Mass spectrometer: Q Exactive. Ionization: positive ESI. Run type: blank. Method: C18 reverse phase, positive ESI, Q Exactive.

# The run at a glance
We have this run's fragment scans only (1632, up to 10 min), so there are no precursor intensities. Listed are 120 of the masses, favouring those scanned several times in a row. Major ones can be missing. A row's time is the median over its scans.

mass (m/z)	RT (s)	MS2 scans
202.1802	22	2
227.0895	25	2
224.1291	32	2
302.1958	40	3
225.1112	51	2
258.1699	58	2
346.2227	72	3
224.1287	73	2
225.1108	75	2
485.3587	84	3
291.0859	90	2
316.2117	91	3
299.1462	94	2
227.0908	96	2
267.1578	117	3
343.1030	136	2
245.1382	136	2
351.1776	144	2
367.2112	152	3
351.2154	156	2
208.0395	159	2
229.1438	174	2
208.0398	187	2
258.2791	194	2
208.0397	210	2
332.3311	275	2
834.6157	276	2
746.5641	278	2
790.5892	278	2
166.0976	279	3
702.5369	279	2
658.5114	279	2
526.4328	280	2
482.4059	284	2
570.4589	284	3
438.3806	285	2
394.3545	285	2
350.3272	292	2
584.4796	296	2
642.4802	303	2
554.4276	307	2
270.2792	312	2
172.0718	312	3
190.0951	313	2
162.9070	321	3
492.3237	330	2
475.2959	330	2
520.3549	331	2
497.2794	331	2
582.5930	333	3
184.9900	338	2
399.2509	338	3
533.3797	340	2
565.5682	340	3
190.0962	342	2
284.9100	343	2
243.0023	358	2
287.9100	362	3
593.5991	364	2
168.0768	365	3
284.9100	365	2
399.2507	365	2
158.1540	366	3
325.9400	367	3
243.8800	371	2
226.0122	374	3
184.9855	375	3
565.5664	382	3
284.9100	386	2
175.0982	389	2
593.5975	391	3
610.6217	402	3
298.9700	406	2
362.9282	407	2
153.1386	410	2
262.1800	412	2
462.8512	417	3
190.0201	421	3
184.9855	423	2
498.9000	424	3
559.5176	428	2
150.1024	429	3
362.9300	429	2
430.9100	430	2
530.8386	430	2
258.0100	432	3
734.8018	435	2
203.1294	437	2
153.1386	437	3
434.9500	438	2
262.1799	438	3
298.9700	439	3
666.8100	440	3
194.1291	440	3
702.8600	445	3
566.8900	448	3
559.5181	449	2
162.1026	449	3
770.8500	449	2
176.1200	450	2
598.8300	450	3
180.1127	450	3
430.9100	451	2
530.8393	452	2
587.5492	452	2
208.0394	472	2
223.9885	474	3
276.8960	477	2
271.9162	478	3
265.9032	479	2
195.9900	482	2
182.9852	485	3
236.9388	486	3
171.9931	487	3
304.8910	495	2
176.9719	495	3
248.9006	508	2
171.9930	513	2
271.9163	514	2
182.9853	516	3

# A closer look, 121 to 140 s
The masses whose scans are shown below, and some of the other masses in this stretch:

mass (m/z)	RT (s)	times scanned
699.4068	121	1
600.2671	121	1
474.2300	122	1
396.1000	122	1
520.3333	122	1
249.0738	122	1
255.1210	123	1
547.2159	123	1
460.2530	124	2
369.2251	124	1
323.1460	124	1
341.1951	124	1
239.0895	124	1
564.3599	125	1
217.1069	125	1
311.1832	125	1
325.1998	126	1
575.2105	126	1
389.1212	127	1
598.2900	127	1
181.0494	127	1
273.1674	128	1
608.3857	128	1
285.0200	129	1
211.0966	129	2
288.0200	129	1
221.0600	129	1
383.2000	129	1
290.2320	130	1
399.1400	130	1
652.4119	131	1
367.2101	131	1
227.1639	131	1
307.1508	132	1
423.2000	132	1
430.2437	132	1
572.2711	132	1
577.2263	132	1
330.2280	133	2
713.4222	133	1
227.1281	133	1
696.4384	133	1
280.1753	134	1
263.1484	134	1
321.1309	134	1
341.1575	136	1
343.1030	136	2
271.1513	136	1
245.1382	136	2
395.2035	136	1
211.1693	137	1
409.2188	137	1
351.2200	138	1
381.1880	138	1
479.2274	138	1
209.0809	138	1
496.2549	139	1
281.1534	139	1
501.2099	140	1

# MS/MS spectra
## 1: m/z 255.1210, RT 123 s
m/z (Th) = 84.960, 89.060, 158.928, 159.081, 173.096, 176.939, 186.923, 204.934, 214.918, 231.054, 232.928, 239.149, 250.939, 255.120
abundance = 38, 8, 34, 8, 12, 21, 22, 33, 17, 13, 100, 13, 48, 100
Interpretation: Likely inorganic or metal-containing ion. (p = 0.80)

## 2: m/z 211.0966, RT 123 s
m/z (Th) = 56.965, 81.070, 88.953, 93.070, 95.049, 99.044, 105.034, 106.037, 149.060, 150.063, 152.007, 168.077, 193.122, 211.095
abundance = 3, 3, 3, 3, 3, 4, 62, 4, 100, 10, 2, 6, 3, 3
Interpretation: Tentatively 2-(2-Hydroxyethoxy)ethyl benzoate, O=C(OCCOCCO)c1ccccc1 or a related isomer (C11H14O4, [M+H]+). (p = 0.52). Likely class: Benzene and substituted derivatives.
Peak formulas, by exact mass: m/z 211.095 C11H15O4+ (precursor); m/z 149.060 C9H9O2+ (loss of C2H6O2); m/z 105.034 C7H5O+
Candidates for C11H14O4 [M+H]+, with the chance of each: 0.43 2-(2-Hydroxyethoxy)ethyl benzoate, O=C(OCCOCCO)c1ccccc1; 0.57 none of these

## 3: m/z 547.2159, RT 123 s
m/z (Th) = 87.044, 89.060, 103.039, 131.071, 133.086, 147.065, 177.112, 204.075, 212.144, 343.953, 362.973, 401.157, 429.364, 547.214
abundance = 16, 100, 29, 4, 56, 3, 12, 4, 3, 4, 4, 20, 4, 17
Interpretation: Ion C26H36NaO11+, likely [M+Na]+ of C26H36O11; structure open. This scan alone may not settle the call. (p = 0.82).
Peak formulas, by exact mass: m/z 547.214 C26H36NaO11+ (precursor); m/z 401.157 C20H26NaO7+; m/z 177.112 C8H17O4+; m/z 133.086 C6H13O3+; m/z 131.071 C6H11O3+; m/z 103.039 C4H7O3+; m/z 89.060 C4H9O2+; m/z 87.044 C4H7O2+

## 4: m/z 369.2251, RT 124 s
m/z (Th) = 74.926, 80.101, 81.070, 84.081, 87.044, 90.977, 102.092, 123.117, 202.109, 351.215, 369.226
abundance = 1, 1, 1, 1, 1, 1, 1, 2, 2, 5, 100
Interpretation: Neutral losses: H2O to 351.215. Fragments with one fitting formula: 123.117 C9H15+, 87.044 C4H7O2+, 84.081 C5H10N+, 81.070 C6H9+. No confident formula. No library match.

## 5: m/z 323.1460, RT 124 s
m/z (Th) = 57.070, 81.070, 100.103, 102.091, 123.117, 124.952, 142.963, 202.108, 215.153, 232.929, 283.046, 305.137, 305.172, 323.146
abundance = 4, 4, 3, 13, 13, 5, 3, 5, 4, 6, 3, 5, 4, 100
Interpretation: Ion formula C15H24NaO6+; adduct and structure open. This scan alone may not settle the call.

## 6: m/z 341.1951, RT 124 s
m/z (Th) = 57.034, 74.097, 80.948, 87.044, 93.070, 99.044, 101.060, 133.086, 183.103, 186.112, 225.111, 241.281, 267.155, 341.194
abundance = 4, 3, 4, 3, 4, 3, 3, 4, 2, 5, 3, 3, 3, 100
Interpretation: Ion formula C18H29O6+; adduct and structure open. This scan alone may not settle the call.

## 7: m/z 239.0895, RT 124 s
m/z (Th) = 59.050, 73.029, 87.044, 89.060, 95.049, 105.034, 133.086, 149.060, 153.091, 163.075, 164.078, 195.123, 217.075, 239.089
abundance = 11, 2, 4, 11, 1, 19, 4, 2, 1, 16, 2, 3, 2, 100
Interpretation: [M+Na]+ of C10H16O5; best candidate, uncertain: Lactone G (AA-DEG), O=C1CCCCC(=O)OCCOCCO1. This ion alone may not settle the call. (p = 0.58).
Peak formulas, by exact mass: m/z 239.089 C10H16NaO5+ (precursor); m/z 163.075 C10H11O2+; m/z 153.091 C9H13O2+ (loss of CH3NaO3); m/z 149.060 C9H9O2+; m/z 133.086 C6H13O3+; m/z 105.034 C7H5O+; m/z 95.049 C6H7O+; m/z 89.060 C4H9O2+; m/z 87.044 C4H7O2+; m/z 73.029 C3H5O2+; m/z 59.050 C3H7O+

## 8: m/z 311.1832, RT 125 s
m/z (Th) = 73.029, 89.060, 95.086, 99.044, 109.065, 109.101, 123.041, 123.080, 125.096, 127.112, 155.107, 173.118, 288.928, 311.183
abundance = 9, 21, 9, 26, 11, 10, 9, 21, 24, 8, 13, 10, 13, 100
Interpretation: Fragments with one fitting formula: 155.107 C9H15O2+, 127.112 C8H15O+, 109.101 C8H13+, 95.086 C7H11+, 89.060 C4H9O2+, 73.029 C3H5O2+. No confident formula. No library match.

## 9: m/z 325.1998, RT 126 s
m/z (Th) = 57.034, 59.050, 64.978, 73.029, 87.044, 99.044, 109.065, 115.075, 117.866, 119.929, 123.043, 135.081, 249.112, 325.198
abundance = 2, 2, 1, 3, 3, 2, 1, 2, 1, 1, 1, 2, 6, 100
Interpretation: Fragments with one fitting formula: 135.081 C9H11O+, 109.065 C7H9O+, 87.044 C4H7O2+, 73.029 C3H5O2+, 59.050 C3H7O+, 57.034 C3H5O+. Tentative formulas, best first: C18H29O5+, score 0.11. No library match.

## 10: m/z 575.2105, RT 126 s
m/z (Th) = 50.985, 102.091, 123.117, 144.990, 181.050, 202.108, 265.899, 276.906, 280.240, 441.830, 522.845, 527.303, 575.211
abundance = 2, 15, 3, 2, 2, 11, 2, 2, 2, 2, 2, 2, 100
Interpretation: Ion formula C27H36NaO12+; adduct and structure open. This scan alone may not settle the call.

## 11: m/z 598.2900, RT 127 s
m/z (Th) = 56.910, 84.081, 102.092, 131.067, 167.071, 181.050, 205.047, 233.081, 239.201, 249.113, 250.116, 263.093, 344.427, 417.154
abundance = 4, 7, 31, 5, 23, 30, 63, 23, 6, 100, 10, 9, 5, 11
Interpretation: Best ion formula, uncertain: C29H44NO12+. This scan alone may not settle the call. (p = 0.57).
Peak formulas, by exact mass: m/z 263.093 C14H15O5+; m/z 249.113 C14H17O4+; m/z 239.201 C15H27O2+; m/z 233.081 C13H13O4+; m/z 181.050 C9H9O4+; m/z 167.071 C9H11O3+

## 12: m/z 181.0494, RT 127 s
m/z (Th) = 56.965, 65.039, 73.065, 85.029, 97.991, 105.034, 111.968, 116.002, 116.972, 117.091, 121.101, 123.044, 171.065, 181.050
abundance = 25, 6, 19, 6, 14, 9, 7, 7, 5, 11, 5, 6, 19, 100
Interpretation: Ion formula C9H9O4+; adduct and structure open. May be an in-source fragment.

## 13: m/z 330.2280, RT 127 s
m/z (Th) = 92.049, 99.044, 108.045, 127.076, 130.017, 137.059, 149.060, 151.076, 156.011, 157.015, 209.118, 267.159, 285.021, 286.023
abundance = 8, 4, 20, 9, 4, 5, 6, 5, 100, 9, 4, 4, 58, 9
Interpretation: Best ion formula, uncertain: C17H32NO5+. This scan alone may not settle the call. Much of the strong signal is not assigned to this ion.

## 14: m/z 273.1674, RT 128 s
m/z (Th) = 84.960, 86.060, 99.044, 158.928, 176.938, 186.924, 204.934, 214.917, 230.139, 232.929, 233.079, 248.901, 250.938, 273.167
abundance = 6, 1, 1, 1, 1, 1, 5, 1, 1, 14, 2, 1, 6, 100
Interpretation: Likely inorganic or metal-containing ion. (p = 0.80)

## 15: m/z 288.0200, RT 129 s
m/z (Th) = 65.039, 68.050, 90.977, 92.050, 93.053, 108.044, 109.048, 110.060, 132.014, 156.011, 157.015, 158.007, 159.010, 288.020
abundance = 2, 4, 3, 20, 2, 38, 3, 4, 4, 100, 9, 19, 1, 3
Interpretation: [M+H]+ of C10H10ClN3O3S; best candidate, uncertain: Cc1onc(NS(=O)(=O)c2ccc(N)cc2)c1Cl. (p = 0.67).
Peak formulas, by exact mass: m/z 288.020 C10H11ClN3O3S+ (precursor); m/z 156.011 C6H6NO2S+; m/z 108.044 C6H6NO+; m/z 92.050 C6H6N+; m/z 68.050 C4H6N+
Candidates for C10H10ClN3O3S [M+H]+, with the chance of each: 0.67 Cc1onc(NS(=O)(=O)c2ccc(N)cc2)c1Cl; 0.33 none of these

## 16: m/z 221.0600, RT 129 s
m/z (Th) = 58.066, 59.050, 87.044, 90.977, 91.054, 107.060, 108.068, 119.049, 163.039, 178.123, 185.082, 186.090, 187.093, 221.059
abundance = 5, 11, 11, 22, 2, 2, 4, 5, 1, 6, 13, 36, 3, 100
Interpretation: Ion formula C10H10ClN4+; adduct and structure open. This scan alone may not settle the call.

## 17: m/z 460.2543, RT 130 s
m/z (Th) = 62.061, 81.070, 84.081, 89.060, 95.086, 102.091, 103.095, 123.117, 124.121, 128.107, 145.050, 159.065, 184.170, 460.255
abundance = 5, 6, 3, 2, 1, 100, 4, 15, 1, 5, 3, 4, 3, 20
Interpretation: Best ion formula, uncertain: C22H38NO9+. This scan alone may not settle the call. (p = 0.83).
Peak formulas, by exact mass: m/z 460.255 C22H38NO9+ (precursor); m/z 128.107 C7H14NO+; m/z 123.117 C9H15+; m/z 102.091 C5H12NO+; m/z 81.070 C6H9+; m/z 62.061 C2H8NO+

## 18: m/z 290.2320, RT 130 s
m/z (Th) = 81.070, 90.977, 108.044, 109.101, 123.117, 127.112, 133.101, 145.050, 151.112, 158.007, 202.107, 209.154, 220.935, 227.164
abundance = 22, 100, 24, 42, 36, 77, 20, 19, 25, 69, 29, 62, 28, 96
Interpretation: Best ion formula, uncertain: C15H32NO4+. This scan alone may not settle the call. (p = 0.89).
Peak formulas, by exact mass: m/z 227.164 C13H23O3+; m/z 209.154 C13H21O2+; m/z 151.112 C10H15O+; m/z 145.050 C6H9O4+; m/z 133.101 C10H13+; m/z 127.112 C8H15O+; m/z 123.117 C9H15+; m/z 109.101 C8H13+; m/z 81.070 C6H9+

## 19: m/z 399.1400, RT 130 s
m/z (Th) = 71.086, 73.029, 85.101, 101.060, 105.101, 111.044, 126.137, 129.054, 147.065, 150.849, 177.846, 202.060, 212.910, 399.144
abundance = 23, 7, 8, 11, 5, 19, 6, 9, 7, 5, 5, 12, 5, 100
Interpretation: Best ion formula, uncertain: C20H24NaO7+. (p = 0.51).
Peak formulas, by exact mass: m/z 399.144 C20H24NaO7+ (precursor); m/z 202.060 C10H11NaO3+•; m/z 147.065 C6H11O4+; m/z 129.054 C6H9O3+; m/z 111.044 C6H7O2+; m/z 101.060 C5H9O2+; m/z 85.101 C6H13+; m/z 73.029 C3H5O2+; m/z 71.086 C5H11+

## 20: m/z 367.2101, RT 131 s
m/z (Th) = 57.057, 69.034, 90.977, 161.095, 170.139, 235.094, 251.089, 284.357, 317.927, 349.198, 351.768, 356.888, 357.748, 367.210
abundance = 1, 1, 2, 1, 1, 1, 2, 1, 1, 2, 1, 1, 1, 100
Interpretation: Best ion formula, uncertain: C18H32NaO6+. This scan alone may not settle the call.

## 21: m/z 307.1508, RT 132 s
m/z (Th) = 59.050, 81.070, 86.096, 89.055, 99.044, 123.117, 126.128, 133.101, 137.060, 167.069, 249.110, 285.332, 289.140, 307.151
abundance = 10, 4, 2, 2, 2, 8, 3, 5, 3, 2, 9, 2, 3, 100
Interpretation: Neutral losses: H2O to 289.140. Fragments with one fitting formula: 133.101 C10H13+, 123.117 C9H15+, 86.096 C5H12N+, 81.070 C6H9+, 59.050 C3H7O+. Tentative formulas, best first: C13H27N2O2S2+, score 0.20. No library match.

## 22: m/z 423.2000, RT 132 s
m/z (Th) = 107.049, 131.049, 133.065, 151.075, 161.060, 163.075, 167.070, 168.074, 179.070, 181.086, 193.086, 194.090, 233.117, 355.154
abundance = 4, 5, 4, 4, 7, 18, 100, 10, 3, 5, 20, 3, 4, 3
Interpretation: [M+H]+ of C22H30O8; best candidate, uncertain: 5,5'-Dimethoxysecoisolariciresinol, COc1cc(CC(CO)C(CO)Cc2cc(OC)c(O)c(OC)c2)cc(OC)c1O. (p = 0.56). Likely class: Dibenzylbutane lignans.
Peak formulas, by exact mass: m/z 193.086 C11H13O3+; m/z 181.086 C10H13O3+; m/z 167.070 C9H11O3+; m/z 163.075 C10H11O2+; m/z 161.060 C10H9O2+; m/z 151.075 C9H11O2+; m/z 131.049 C9H7O+; m/z 107.049 C7H7O+
Candidates for C22H30O8 [M+H]+, with the chance of each: 0.56 5,5'-Dimethoxysecoisolariciresinol, COc1cc(CC(CO)C(CO)Cc2cc(OC)c(O)c(OC)c2)cc(OC)c1O; 0.04 COc1cc(CC(O)C(O)CC(O)CCc2cc(OC)c(O)c(OC)c2)ccc1O; 0.40 none of these

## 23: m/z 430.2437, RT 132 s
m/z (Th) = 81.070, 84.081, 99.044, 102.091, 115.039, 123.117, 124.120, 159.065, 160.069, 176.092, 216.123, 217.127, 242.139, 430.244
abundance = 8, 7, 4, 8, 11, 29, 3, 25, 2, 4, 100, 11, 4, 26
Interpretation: [M+H]+ of C21H35NO8, probably COC(=O)CCC(=O)OCCN1C(C)(C)CC(OC(=O)CCC(=O)OC)CC1(C)C. (p = 0.78). Likely class: Carboxylic acids and derivatives.
Peak formulas, by exact mass: m/z 430.244 C21H36NO8+ (precursor); m/z 242.139 C12H20NO4+; m/z 216.123 C10H18NO4+; m/z 176.092 C7H14NO4+; m/z 159.065 C7H11O4+ (*CCOC(=O)CCC(=O)OC); m/z 123.117 C9H15+; m/z 115.039 C5H7O3+ (*C(=O)CCC(=O)OC); m/z 102.091 C5H12NO+; m/z 99.044 C5H7O2+; m/z 84.081 C5H10N+ tetrahydropyridinium (piperidine type); m/z 81.070 C6H9+
Candidates for C21H35NO8 [M+H]+, with the chance of each: 0.78 COC(=O)CCC(=O)OCCN1C(C)(C)CC(OC(=O)CCC(=O)OC)CC1(C)C; 0.22 none of these

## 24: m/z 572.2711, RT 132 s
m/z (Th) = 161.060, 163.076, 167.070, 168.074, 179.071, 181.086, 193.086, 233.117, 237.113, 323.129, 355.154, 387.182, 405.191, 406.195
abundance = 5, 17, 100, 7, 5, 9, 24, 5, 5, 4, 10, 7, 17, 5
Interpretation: Tentatively Ssioriside, COc1cc(CC(CO)C(COC2OCC(O)C(O)C2O)Cc2cc(OC)c(O)c(OC)c2)cc(OC)c1O or a related isomer (C27H38O12, [M+NH4]+). (p = 0.69). Likely class: Lignan glycosides.
Peak formulas, by exact mass: m/z 405.191 C22H29O7+; m/z 237.113 C13H17O4+; m/z 233.117 C14H17O3+; m/z 193.086 C11H13O3+; m/z 181.086 C10H13O3+; m/z 179.071 C10H11O3+; m/z 167.070 C9H11O3+; m/z 163.076 C10H11O2+; m/z 161.060 C10H9O2+

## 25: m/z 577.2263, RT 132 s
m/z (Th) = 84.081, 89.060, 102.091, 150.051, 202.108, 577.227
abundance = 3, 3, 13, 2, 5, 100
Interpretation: Appears at about the same time as scan 24, and together they fit one molecule, C27H38O12, as [M+NH4]+ there and [M+Na]+ here. Without that clue: Fragments with one fitting formula: 89.060 C4H9O2+, 84.081 C5H10N+. No confident formula. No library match.

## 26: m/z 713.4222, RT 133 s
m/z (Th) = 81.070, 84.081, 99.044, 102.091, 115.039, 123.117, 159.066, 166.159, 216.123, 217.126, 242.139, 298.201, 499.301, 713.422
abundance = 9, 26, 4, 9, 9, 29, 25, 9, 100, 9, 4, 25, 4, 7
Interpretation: Best ion formula, uncertain: C36H61N2O12+. (p = 0.67).
Peak formulas, by exact mass: m/z 713.422 C36H61N2O12+ (precursor); m/z 298.201 C16H28NO4+; m/z 216.123 C10H18NO4+; m/z 166.159 C11H20N+; m/z 159.066 C7H11O4+; m/z 123.117 C9H15+; m/z 115.039 C5H7O3+; m/z 102.091 C5H12NO+; m/z 84.081 C5H10N+; m/z 81.070 C6H9+

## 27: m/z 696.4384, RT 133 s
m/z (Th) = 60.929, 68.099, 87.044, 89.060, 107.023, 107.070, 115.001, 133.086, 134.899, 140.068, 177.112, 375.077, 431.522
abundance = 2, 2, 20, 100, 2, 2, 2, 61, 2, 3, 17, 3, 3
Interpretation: [M+NH4]+ of C30H62O16, probably HO-PEG15-OH, OCCOCCOCCOCCOCCOCCOCCOCCOCCOCCOCCOCCOCCOCCOCCO. (p = 0.88). Likely class: Organooxygen compounds.
Peak formulas, by exact mass: m/z 177.112 C8H17O4+ (*CCOCCOCCOCCO); m/z 133.086 C6H13O3+ (*CCOCCOCCO); m/z 89.060 C4H9O2+ (*CCOCCO); m/z 87.044 C4H7O2+
Candidates for C30H62O16 [M+NH4]+, with the chance of each: 0.88 HO-PEG15-OH, OCCOCCOCCOCCOCCOCCOCCOCCOCCOCCOCCOCCOCCOCCOCCO; 0.12 none of these

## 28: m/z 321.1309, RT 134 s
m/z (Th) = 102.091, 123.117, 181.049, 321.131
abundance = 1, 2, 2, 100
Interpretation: Ion C15H22NaO6+, likely [M+Na]+ of C15H22O6; structure open. This scan alone may not settle the call. (p = 0.77).
Peak formulas, by exact mass: m/z 321.131 C15H22NaO6+ (precursor); m/z 181.049 C9H9O4+; m/z 123.117 C9H15+

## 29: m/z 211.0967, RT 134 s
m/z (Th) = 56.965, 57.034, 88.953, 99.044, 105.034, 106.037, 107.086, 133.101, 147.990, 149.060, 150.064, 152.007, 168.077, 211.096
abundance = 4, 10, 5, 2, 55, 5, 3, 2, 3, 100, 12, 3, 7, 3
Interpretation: Tentatively 2-(2-Hydroxyethoxy)ethyl benzoate, O=C(OCCOCCO)c1ccccc1 or a related isomer (C11H14O4, [M+H]+). (p = 0.52). Likely class: Benzene and substituted derivatives.
Peak formulas, by exact mass: m/z 211.096 C11H15O4+ (precursor); m/z 149.060 C9H9O2+ (loss of C2H6O2); m/z 105.034 C7H5O+; m/z 57.034 C3H5O+
Candidates for C11H14O4 [M+H]+, with the chance of each: 0.43 2-(2-Hydroxyethoxy)ethyl benzoate, O=C(OCCOCCO)c1ccccc1; 0.57 none of these

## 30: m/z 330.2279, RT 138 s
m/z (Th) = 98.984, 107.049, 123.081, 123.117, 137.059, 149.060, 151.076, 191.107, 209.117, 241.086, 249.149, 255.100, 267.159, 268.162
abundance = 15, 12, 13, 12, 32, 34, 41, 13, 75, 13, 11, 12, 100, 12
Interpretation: Best ion formula, uncertain: C17H32NO5+. (p = 0.86).
Peak formulas, by exact mass: m/z 267.159 C15H23O4+; m/z 249.149 C15H21O3+; m/z 151.076 C9H11O2+; m/z 149.060 C9H9O2+; m/z 137.059 C8H9O2+; m/z 123.117 C9H15+; m/z 123.081 C8H11O+; m/z 107.049 C7H7O+
Candidates for C17H28O5 [M+NH4]+, with the chance of each: 0.27 Arteether, CCOC1OC2OC3(C)CCC4C(C)CCC(C1C)C24OO3; 0.04 7-O-methylkoninginin D, CCCCCCC(O)C1CC(OC)C2=C(O1)C(O)CCC2=O; 0.69 none of these

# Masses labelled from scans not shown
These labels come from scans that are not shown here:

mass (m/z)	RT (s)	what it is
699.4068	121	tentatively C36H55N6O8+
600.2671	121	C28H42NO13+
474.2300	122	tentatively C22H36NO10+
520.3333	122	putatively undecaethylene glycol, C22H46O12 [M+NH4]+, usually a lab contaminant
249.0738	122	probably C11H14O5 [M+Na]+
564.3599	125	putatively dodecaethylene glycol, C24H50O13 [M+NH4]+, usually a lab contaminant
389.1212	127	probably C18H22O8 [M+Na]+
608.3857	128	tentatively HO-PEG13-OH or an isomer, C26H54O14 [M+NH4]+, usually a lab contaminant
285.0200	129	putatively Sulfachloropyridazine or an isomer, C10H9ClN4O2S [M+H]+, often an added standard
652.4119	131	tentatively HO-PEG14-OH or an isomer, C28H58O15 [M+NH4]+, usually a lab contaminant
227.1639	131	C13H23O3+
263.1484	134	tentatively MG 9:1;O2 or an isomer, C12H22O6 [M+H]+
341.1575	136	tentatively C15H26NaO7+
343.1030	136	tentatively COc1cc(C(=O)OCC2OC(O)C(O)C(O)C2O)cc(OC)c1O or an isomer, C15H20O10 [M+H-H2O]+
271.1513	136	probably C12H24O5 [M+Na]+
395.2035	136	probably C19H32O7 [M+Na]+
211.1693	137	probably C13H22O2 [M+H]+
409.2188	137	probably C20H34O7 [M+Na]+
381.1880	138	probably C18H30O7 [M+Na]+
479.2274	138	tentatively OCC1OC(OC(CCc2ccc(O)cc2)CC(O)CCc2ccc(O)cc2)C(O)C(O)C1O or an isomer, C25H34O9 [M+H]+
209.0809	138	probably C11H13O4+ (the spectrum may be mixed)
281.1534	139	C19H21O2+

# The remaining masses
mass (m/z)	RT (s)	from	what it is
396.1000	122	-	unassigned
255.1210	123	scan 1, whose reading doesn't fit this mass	unassigned
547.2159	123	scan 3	probably C26H36O11 [M+Na]+
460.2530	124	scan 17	tentatively C22H38NO9+
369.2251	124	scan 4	unassigned
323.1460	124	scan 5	probably C15H24NaO6+
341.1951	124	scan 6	probably C18H29O6+
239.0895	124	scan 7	tentatively Lactone G (AA-DEG), C10H16O5 [M+Na]+, usually a lab contaminant
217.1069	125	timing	probably [M+H]+ of the molecule that gives 239.0895 (tentatively Lactone G (AA-DEG)), usually a lab contaminant
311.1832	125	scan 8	unassigned
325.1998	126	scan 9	unassigned
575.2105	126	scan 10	probably C27H36NaO12+
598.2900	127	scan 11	tentatively C29H44NO12+
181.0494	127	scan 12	probably C9H9O4+
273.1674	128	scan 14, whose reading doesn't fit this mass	unassigned
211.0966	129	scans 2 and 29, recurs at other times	tentatively 2-(2-Hydroxyethoxy)ethyl benzoate or an isomer, C11H14O4 [M+H]+, usually a lab contaminant (perhaps background, or a peak's tail)
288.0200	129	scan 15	tentatively Cc1onc(NS(=O)(=O)c2ccc(N)cc2)c1Cl, C10H10ClN3O3S [M+H]+, often an added standard
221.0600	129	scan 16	probably C10H10ClN4+
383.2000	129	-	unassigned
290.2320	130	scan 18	tentatively C15H32NO4+
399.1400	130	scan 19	tentatively C20H24NaO7+
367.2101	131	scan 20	tentatively C18H32NaO6+
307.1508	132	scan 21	unassigned
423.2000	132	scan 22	tentatively 5,5'-Dimethoxysecoisolariciresinol, C22H30O8 [M+H]+
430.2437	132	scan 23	likely COC(=O)CCC(=O)OCCN1C(C)(C)CC(OC(=O)CCC(=O)OC)CC1(C)C, C21H35NO8 [M+H]+, usually a lab contaminant
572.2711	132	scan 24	tentatively Ssioriside or an isomer, C27H38O12 [M+NH4]+
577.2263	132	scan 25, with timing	probably [M+Na]+ of the molecule that gives 572.2711 (tentatively Ssioriside or an isomer)
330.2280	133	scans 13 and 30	tentatively C17H32NO5+ (the spectrum may be mixed)
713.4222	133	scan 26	tentatively C36H61N2O12+
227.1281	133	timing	probably [M+H-2H2O]+ of the molecule that gives 263.1484 (tentatively MG 9:1;O2 or an isomer)
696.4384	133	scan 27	likely HO-PEG15-OH, C30H62O16 [M+NH4]+, usually a lab contaminant
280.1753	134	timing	probably [M+NH4]+ of the molecule that gives 263.1484 (tentatively MG 9:1;O2 or an isomer)
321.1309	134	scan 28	probably C15H22O6 [M+Na]+
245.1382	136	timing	probably [M+H-H2O]+ of the molecule that gives 263.1484 (tentatively MG 9:1;O2 or an isomer)
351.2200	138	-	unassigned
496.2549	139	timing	probably [M+NH4]+ of the molecule that gives 479.2274 (C25H34O9)
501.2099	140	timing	probably [M+Na]+ of the molecule that gives 479.2274 (C25H34O9)

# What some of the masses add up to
- At 124 s, 2 masses probably come from one molecule, tentatively Lactone G (AA-DEG) (C10H16O5), usually a lab contaminant: 239.0895 [M+Na]+ and 217.1069 [M+H]+.
- At 132 s, 2 masses probably come from one molecule, tentatively Ssioriside or an isomer (C27H38O12): 572.2711 [M+NH4]+ and 577.2263 [M+Na]+.
- At 134 s, 4 masses probably come from one molecule, tentatively MG 9:1;O2 or an isomer (C12H22O6): 263.1484 [M+H]+, 280.1753 [M+NH4]+, 245.1382 [M+H-H2O]+ and 227.1281 [M+H-2H2O]+.
- At 138 s, 3 masses probably come from one molecule, tentatively OCC1OC(OC(CCc2ccc(O)cc2)CC(O)CCc2ccc(O)cc2)C(O)C(O)C1O or an isomer (C25H34O9): 479.2274 [M+H]+, 501.2099 [M+Na]+ and 496.2549 [M+NH4]+.